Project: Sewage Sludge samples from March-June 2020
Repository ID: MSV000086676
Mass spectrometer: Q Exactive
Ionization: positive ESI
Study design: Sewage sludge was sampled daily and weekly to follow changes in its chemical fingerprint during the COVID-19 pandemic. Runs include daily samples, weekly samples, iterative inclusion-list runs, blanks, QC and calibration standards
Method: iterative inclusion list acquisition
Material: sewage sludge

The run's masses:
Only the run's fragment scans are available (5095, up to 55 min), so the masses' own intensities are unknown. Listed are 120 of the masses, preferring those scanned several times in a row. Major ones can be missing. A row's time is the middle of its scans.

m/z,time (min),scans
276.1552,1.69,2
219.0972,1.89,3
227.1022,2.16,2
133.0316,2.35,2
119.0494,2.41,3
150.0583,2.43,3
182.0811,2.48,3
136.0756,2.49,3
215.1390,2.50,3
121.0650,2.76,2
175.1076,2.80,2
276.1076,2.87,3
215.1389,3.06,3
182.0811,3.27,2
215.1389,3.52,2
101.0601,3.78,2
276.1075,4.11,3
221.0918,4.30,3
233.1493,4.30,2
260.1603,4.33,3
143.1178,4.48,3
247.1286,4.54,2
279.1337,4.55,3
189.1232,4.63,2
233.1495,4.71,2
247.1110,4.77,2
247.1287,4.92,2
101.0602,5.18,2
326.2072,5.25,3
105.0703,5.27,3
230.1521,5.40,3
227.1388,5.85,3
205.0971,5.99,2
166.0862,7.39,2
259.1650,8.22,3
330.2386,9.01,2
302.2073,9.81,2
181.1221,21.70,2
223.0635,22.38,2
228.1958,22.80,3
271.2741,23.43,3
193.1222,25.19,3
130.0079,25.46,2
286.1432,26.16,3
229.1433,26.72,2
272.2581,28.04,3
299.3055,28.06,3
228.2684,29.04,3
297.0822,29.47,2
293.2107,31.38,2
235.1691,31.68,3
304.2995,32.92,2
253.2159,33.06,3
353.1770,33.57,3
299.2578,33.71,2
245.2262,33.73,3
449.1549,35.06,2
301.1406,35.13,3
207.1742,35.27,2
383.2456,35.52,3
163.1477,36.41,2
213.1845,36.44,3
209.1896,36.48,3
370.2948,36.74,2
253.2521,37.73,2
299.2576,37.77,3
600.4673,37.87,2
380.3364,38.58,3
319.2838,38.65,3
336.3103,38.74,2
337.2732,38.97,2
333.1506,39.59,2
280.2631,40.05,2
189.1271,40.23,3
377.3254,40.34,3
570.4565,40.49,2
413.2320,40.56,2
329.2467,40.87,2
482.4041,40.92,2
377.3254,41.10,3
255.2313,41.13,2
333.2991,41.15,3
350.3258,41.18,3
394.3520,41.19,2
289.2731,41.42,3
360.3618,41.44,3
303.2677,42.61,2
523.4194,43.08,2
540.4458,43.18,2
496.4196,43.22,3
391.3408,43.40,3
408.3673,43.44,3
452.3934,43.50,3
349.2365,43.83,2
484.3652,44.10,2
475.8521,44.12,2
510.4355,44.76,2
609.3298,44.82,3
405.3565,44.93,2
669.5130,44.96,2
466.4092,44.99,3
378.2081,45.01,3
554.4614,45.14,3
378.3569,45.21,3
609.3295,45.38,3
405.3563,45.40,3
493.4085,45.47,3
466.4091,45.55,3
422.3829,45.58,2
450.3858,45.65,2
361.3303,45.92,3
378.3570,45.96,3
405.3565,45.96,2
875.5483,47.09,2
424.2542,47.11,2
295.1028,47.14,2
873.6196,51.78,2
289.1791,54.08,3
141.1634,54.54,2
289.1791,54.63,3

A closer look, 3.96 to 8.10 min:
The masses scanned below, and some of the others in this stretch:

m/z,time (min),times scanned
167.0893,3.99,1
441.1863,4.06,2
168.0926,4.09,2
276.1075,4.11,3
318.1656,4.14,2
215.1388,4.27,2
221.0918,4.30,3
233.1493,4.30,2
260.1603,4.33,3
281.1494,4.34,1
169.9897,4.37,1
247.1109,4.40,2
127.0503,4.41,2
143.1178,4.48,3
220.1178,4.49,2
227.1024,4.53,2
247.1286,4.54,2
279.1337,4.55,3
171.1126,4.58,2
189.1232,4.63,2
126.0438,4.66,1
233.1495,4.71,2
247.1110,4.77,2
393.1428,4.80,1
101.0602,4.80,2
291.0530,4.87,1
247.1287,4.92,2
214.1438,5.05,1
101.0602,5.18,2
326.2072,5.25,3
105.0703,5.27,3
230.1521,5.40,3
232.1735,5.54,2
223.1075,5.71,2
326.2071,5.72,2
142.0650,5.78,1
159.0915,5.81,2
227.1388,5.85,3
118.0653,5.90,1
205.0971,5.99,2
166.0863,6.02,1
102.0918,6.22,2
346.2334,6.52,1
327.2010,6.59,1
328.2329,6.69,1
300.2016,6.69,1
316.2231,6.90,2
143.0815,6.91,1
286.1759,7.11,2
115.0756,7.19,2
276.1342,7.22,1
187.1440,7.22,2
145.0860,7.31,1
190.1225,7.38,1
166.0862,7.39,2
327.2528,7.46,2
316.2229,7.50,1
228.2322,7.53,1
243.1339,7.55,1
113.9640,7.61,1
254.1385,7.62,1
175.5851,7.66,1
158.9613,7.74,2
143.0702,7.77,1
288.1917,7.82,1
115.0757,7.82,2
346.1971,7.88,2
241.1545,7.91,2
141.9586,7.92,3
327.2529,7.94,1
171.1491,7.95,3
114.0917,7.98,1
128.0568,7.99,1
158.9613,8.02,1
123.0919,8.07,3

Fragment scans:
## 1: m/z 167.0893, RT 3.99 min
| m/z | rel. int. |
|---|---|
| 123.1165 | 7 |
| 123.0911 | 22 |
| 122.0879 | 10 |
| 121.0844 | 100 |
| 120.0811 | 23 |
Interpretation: Neutral losses: CH2O2 to 121.0844.

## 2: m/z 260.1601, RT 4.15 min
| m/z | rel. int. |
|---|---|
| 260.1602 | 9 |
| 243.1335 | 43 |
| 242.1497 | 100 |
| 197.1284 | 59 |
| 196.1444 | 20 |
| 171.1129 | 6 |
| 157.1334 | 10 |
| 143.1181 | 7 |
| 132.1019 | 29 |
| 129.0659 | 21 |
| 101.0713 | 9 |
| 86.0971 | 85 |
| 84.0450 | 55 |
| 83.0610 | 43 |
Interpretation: C11H22N3O4+; most likely C11H21N3O4 as [M+H]+. No structure assigned.
Peak formulas, by exact mass:
  260.1602 precursor
  242.1497 C11H20N3O3+ (loss of H2O)
  197.1284 C10H17N2O2+ (loss of CH5NO2)
  196.1444 C10H18N3O+ (loss of CH2O2 + H2O)
  171.1129 C8H15N2O2+ (loss of C3H7NO2)
  157.1334 C8H17N2O+
  143.1181 C7H15N2O+
  132.1019 C6H14NO2+
  129.0659 C5H9N2O2+
  101.0713 C4H9N2O+
  86.0971 C5H12N+
  84.0450 C4H6NO+
  83.0610 C4H7N2+
Candidates for C11H21N3O4 [M+H]+, with the chance of each:
  Gln-Ile, CCC(C)C(NC(=O)C(N)CCC(N)=O)C(=O)O: 0.10
  Gln-Leu, CC(C)CC(NC(=O)C(N)CCC(N)=O)C(=O)O: 0.06
  none of these: 0.84

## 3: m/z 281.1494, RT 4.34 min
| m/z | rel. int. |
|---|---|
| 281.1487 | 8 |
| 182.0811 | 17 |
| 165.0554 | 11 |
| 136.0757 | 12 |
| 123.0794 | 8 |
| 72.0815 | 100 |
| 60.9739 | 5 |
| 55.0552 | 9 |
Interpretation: [M+H]+ of Val-Tyr (C14H20N2O4); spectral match. CC(C)C(N)C(=O)NC(Cc1ccc(O)cc1)C(=O)O.
Peak formulas, by exact mass:
  281.1487 precursor
  182.0811 C9H12NO3+ (loss of C5H9NO)
  165.0554 C9H9O3+
  136.0757 C8H10NO+ tyrosine immonium
  72.0815 C4H10N+ valine immonium
  55.0552 C4H7+

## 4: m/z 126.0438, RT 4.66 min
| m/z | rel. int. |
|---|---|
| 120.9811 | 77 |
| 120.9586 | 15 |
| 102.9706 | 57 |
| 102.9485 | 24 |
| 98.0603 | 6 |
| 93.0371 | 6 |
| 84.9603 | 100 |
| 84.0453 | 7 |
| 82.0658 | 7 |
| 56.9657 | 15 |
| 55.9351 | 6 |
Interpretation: Unassigned.

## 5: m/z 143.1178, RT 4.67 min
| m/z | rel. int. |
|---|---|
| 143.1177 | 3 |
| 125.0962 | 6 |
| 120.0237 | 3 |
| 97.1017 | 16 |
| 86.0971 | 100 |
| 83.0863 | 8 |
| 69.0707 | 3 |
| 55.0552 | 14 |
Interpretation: Ion formula C7H15N2O+; adduct and structure open. May be an in-source fragment.
Peak formulas, by exact mass:
  143.1177 precursor
  86.0971 C5H12N+ (loss of C2H3NO)
  83.0863 C6H11+ (loss of CH4N2O)
  55.0552 C4H7+ (loss of C3H8N2O)

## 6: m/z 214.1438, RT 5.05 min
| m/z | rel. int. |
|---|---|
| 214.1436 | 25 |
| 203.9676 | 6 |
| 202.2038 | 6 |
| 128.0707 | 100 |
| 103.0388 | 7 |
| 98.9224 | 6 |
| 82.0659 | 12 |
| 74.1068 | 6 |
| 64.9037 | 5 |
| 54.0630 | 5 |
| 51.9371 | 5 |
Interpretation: Ion formula C11H20NO3+; adduct and structure open.
Peak formulas, by exact mass:
  214.1436 precursor
  128.0707 C6H10NO2+ (loss of C5H10O)
  103.0388 C4H7O3+
  82.0659 C5H8N+

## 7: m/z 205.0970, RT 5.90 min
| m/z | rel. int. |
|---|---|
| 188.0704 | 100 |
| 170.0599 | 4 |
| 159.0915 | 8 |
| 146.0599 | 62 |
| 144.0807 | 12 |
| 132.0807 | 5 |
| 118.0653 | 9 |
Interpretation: [M+H]+ of Tryptophan (C11H12N2O2); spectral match. NC(Cc1c[nH]c2ccccc12)C(=O)O Ambiguous: O=C(O)CNCc1c[nH]c2ccccc12 fits too.
Peak formulas, by exact mass:
  188.0704 C11H10NO2+ (loss of NH3)
  170.0599 C11H8NO+ (loss of H2O + NH3)
  159.0915 C10H11N2+ (loss of CH2O2)
  146.0599 C9H8NO+ (loss of C2H5NO)
  144.0807 C10H10N+ (loss of CH3NO2)
  132.0807 C9H10N+ (loss of C2H3NO2)
  118.0653 C8H8N+ (loss of C3H5NO2)

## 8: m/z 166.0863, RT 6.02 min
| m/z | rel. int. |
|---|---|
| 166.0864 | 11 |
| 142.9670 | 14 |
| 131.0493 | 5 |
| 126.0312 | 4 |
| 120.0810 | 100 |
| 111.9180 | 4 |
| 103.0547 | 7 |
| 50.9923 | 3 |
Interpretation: C9H11NO2, seen as [M+H]+; assigned to Phenylalanine, NC(Cc1ccccc1)C(=O)O. Class: Carboxylic acids and derivatives.
Peak formulas, by exact mass:
  166.0864 precursor
  131.0493 C9H7O+ (loss of H2O + NH3)
  120.0810 C8H10N+ phenylalanine immonium
  103.0547 C8H7+ (loss of CH5NO2)
Candidates for C9H11NO2 [M+H]+, with the chance of each:
  Phenylalanine, NC(Cc1ccccc1)C(=O)O: 0.90
  none of these: 0.10

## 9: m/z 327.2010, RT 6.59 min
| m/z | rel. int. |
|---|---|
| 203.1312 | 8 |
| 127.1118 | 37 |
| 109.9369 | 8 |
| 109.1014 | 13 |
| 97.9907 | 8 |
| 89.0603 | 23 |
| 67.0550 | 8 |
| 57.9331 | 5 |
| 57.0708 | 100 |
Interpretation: Likely heptaethylene glycol, OCCOCCOCCOCCOCCOCCOCCO (C14H30O8, [M+H]+).
Peak formulas, by exact mass:
  127.1118 C8H15O+
  109.1014 C8H13+
  89.0603 C4H9O2+
  67.0550 C5H7+
  57.0708 C4H9+
Candidates for C14H30O8 [M+H]+, with the chance of each:
  heptaethylene glycol, OCCOCCOCCOCCOCCOCCOCCO: 0.88
  none of these: 0.12

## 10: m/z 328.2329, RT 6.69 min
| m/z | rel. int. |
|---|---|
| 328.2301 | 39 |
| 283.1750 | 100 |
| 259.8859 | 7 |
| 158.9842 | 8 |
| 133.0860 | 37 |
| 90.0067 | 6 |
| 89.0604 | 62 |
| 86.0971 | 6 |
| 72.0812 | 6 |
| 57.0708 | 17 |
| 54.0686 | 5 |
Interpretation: Tentative composition C14H34NO7+.
Peak formulas, by exact mass:
  328.2301 precursor
  133.0860 C6H13O3+
  89.0604 C4H9O2+
  57.0708 C4H9+

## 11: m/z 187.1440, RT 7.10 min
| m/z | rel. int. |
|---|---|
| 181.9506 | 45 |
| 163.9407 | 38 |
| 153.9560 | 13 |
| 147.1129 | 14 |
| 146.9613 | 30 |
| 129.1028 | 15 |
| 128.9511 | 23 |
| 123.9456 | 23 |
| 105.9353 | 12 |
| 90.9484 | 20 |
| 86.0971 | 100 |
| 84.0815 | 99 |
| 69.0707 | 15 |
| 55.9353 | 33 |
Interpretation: Ion formula C9H19N2O2+; adduct and structure open.

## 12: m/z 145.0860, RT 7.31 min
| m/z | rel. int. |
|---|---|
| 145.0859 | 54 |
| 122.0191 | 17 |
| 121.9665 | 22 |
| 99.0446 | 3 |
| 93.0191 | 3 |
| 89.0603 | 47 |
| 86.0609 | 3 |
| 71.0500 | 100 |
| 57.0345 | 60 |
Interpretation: Ion formula C7H13O3+; adduct and structure open.
Peak formulas, by exact mass:
  145.0859 precursor
  89.0603 C4H9O2+ (loss of C3H4O)
  71.0500 C4H7O+ (loss of C3H6O2)
  57.0345 C3H5O+ (loss of C4H8O2)

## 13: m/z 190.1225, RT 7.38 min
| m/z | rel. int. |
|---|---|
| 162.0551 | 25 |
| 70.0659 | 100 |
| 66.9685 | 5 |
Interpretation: C12H16NO+; most likely C12H15NO as [M+H]+. No structure assigned.
Peak formulas, by exact mass:
  70.0659 C4H8N+

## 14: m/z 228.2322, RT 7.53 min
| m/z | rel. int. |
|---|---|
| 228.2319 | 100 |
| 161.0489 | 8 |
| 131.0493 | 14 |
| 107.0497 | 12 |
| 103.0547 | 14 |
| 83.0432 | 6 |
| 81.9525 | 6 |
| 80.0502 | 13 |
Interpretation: Tentative composition C14H30NO+. A better scan would help confirm this.

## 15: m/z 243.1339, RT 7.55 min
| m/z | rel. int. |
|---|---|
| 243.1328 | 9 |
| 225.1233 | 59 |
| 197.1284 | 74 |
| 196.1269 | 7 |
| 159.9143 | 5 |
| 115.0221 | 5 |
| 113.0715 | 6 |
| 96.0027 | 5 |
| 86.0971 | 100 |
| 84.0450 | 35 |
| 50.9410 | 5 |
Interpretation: C11H19N2O4+; most likely C11H18N2O4 as [M+H]+. No structure assigned.
Peak formulas, by exact mass:
  243.1328 precursor
  225.1233 C11H17N2O3+ (loss of H2O)
  197.1284 C10H17N2O2+ (loss of CH2O2)
  113.0715 C5H9N2O+
  86.0971 C5H12N+
  84.0450 C4H6NO+
Candidates for C11H18N2O4 [M+H]+, with the chance of each:
  3-(5-butan-2-yl-3,6-dioxopiperazin-2-yl)propanoic acid, CCC(C)C1NC(=O)C(CCC(=O)O)NC1=O: 0.04
  PyroglutamylIsoleucine, CCC(C)C(NC(=O)C1CCC(=O)N1)C(=O)O: 0.04
  Pyroglutamylleucine, CC(C)CC(NC(=O)C1CCC(=O)N1)C(=O)O: 0.04
  none of these: 0.88

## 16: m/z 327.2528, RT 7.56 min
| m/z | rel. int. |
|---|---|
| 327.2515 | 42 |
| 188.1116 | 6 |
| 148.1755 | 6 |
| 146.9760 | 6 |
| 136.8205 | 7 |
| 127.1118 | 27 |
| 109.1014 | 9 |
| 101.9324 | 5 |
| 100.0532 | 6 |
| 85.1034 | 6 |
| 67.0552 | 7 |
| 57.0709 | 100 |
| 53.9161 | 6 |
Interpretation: Ion formula C19H35O4+; adduct and structure open. A better scan would help confirm this.
Peak formulas, by exact mass:
  327.2515 precursor
  127.1118 C8H15O+
  109.1014 C8H13+
  67.0552 C5H7+
  57.0709 C4H9+

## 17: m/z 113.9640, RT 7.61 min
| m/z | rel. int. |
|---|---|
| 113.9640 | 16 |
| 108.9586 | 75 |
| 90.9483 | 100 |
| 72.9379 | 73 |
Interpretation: Probably not a sample metabolite as such: iron adduct ion, FeC2H4NO+.

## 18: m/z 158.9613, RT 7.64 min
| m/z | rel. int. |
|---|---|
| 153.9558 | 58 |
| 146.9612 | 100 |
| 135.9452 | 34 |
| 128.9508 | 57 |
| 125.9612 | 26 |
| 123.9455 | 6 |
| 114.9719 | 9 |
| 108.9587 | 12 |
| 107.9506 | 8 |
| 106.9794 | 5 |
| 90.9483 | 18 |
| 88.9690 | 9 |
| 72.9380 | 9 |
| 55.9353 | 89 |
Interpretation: Likely salt cluster ion.

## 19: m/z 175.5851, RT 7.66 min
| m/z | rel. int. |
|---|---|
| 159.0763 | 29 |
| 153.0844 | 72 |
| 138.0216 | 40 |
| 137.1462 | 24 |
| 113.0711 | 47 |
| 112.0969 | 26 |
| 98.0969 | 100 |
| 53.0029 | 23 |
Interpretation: Unassigned.

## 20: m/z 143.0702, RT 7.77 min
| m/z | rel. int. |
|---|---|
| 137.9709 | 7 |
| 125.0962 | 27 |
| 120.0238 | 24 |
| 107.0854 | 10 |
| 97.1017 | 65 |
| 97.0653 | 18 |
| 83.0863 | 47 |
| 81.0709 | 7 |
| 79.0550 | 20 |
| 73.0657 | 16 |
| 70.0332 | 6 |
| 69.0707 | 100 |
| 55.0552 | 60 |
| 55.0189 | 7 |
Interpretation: C7H11O3+; most likely C7H10O3 as [M+H]+. No structure assigned.
Peak formulas, by exact mass:
  97.0653 C6H9O+ (loss of CH2O2)
  81.0709 C6H9+ (loss of CH2O3)
  79.0550 C6H7+ (loss of CH2O2 + H2O)
  73.0657 C4H9O+ (loss of C3H2O2)
  69.0707 C5H9+ (loss of C2H2O3)
  55.0552 C4H7+ (loss of C3H4O3)
  55.0189 C3H3O+ (loss of C4H8O2)

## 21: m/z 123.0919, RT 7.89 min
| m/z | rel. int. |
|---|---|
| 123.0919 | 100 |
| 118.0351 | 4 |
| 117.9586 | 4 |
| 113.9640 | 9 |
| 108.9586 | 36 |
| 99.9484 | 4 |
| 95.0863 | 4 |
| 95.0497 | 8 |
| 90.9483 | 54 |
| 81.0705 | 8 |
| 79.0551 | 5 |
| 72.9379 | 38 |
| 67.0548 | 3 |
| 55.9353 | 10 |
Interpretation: Tentative composition C7H11N2+. This spectrum alone may not be enough to confirm it. Much of the strong signal is not assigned to this ion.

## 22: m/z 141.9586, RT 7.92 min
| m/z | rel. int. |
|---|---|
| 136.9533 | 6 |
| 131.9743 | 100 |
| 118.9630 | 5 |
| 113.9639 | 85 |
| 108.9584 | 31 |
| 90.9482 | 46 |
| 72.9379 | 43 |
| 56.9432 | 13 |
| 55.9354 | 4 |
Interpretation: Likely inorganic or metal-containing ion.

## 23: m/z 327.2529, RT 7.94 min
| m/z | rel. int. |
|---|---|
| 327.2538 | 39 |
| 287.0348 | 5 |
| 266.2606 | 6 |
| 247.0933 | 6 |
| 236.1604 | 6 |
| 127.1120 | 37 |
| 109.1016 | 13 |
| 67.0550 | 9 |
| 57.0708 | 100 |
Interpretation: Tentative composition C19H35O4+.
Peak formulas, by exact mass:
  327.2538 precursor
  127.1120 C8H15O+
  109.1016 C8H13+
  67.0550 C5H7+
  57.0708 C4H9+

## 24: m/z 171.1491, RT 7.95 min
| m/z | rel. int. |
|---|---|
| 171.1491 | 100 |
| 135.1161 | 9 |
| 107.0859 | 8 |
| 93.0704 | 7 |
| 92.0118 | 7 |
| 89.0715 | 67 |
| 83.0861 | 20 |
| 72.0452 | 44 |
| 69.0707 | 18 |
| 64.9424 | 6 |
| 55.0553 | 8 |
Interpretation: [M+H]+ of C9H18N2O; best candidate, uncertain: 3-Cyclohexyl-1,1-dimethylurea, CN(C)C(=O)NC1CCCCC1.
Peak formulas, by exact mass:
  171.1491 precursor
  107.0859 C8H11+
  93.0704 C7H9+
  89.0715 C3H9N2O+ (loss of C6H10)
  83.0861 C6H11+ (loss of C3H8N2O)
  72.0452 C3H6NO+ (loss of C6H13N)
  69.0707 C5H9+
  55.0553 C4H7+
Candidates for C9H18N2O [M+H]+, with the chance of each:
  3-Cyclohexyl-1,1-dimethylurea, CN(C)C(=O)NC1CCCCC1: 0.60
  none of these: 0.40

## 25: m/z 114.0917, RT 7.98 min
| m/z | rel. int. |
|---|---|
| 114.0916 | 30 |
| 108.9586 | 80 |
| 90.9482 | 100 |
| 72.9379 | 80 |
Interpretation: Tentative composition C6H12NO+. Much of the strong signal is not assigned to this ion.

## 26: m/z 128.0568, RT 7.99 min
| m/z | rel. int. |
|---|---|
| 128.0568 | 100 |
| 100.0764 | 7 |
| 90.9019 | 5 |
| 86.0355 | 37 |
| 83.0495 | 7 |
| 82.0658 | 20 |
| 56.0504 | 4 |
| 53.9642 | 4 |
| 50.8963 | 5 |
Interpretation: Likely Ammeline, Nc1nc(N)nc(O)n1 (C3H5N5O, [M+H]+).

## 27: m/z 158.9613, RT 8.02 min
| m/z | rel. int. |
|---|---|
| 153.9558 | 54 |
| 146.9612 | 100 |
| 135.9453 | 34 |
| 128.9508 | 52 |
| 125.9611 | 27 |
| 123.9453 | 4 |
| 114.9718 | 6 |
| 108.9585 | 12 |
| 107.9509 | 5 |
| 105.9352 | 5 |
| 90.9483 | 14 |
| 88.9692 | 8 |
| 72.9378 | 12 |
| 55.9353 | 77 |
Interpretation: Likely salt cluster ion.

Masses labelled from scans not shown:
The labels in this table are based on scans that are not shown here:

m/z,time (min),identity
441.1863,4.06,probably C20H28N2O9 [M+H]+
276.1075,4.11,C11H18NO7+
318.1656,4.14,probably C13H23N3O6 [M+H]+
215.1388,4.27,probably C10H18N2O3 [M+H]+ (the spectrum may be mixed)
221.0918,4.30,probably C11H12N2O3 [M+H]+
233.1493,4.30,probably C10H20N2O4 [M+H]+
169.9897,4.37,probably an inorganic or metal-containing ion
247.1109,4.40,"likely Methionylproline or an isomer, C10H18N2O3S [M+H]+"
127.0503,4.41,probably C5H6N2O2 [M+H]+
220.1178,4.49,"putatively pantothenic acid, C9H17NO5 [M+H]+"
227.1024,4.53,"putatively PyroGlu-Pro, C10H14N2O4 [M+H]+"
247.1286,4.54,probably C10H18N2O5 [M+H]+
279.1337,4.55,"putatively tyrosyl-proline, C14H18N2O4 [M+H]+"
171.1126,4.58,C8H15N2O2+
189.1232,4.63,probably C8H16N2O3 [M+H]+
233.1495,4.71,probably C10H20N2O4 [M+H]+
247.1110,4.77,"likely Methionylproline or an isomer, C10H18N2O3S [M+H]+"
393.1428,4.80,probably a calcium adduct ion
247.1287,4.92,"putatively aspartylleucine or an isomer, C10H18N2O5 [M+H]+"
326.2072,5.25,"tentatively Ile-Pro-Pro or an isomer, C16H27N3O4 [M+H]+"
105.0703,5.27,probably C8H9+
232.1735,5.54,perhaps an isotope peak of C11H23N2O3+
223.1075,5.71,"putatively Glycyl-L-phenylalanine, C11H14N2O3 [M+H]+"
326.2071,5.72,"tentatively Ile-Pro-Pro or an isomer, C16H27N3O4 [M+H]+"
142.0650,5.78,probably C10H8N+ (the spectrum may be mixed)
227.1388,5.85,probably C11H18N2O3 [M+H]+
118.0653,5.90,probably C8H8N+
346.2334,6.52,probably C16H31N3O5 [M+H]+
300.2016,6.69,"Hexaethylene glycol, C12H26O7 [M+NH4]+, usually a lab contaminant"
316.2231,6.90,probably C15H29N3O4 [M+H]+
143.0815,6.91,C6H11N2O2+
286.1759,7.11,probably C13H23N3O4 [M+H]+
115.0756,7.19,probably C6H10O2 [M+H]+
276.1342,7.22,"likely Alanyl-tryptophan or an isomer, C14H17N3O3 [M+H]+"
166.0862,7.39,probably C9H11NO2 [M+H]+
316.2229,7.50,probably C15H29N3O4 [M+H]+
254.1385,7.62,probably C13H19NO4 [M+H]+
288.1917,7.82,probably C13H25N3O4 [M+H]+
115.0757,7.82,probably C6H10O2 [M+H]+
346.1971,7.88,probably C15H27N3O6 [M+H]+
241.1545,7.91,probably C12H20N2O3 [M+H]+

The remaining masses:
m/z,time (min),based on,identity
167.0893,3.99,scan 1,no label
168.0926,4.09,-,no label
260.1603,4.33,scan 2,probably C11H21N3O4 [M+H]+
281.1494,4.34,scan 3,"putatively Val-Tyr, C14H20N2O4 [M+H]+"
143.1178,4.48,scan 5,C7H15N2O+
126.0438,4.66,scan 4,no label
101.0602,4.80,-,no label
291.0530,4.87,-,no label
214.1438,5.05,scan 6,C11H20NO3+
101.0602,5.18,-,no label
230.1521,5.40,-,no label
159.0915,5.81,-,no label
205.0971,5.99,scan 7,"putatively Tryptophan or an isomer, C11H12N2O2 [M+H]+"
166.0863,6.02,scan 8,"Phenylalanine, C9H11NO2 [M+H]+"
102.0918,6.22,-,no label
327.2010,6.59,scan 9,"likely heptaethylene glycol, C14H30O8 [M+H]+, usually a lab contaminant"
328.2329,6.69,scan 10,tentatively C14H34NO7+
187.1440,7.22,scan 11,probably C9H19N2O2+
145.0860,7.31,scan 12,C7H13O3+
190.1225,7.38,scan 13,probably C12H15NO [M+H]+
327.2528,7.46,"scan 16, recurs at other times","probably C19H35O4+ (perhaps background, or a peak's tail)"
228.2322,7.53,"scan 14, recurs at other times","tentatively C14H30NO+ (perhaps background, or a peak's tail)"
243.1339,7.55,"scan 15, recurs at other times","probably C11H18N2O4 [M+H]+ (perhaps background, or a peak's tail)"
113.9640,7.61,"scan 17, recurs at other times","probably an iron adduct ion (perhaps background, or a peak's tail)"
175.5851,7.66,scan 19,no label
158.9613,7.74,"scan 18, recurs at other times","probably a salt cluster ion (perhaps background, or a peak's tail)"
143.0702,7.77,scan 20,probably C7H10O3 [M+H]+
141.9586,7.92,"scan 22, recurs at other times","probably an inorganic or metal-containing ion (perhaps background, or a peak's tail)"
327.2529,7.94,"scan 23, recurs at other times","tentatively C19H35O4+ (perhaps background, or a peak's tail)"
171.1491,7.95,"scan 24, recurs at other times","tentatively 3-Cyclohexyl-1,1-dimethylurea, C9H18N2O [M+H]+ (perhaps background, or a peak's tail)"
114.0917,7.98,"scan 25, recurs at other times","tentatively C6H12NO+ (the spectrum may be mixed) (perhaps background, or a peak's tail)"
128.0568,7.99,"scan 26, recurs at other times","likely Ammeline, C3H5N5O [M+H]+ (perhaps background, or a peak's tail)"
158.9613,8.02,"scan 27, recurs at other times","probably a salt cluster ion (perhaps background, or a peak's tail)"
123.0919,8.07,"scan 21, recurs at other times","tentatively C7H11N2+ (the spectrum may be mixed) (perhaps background, or a peak's tail)"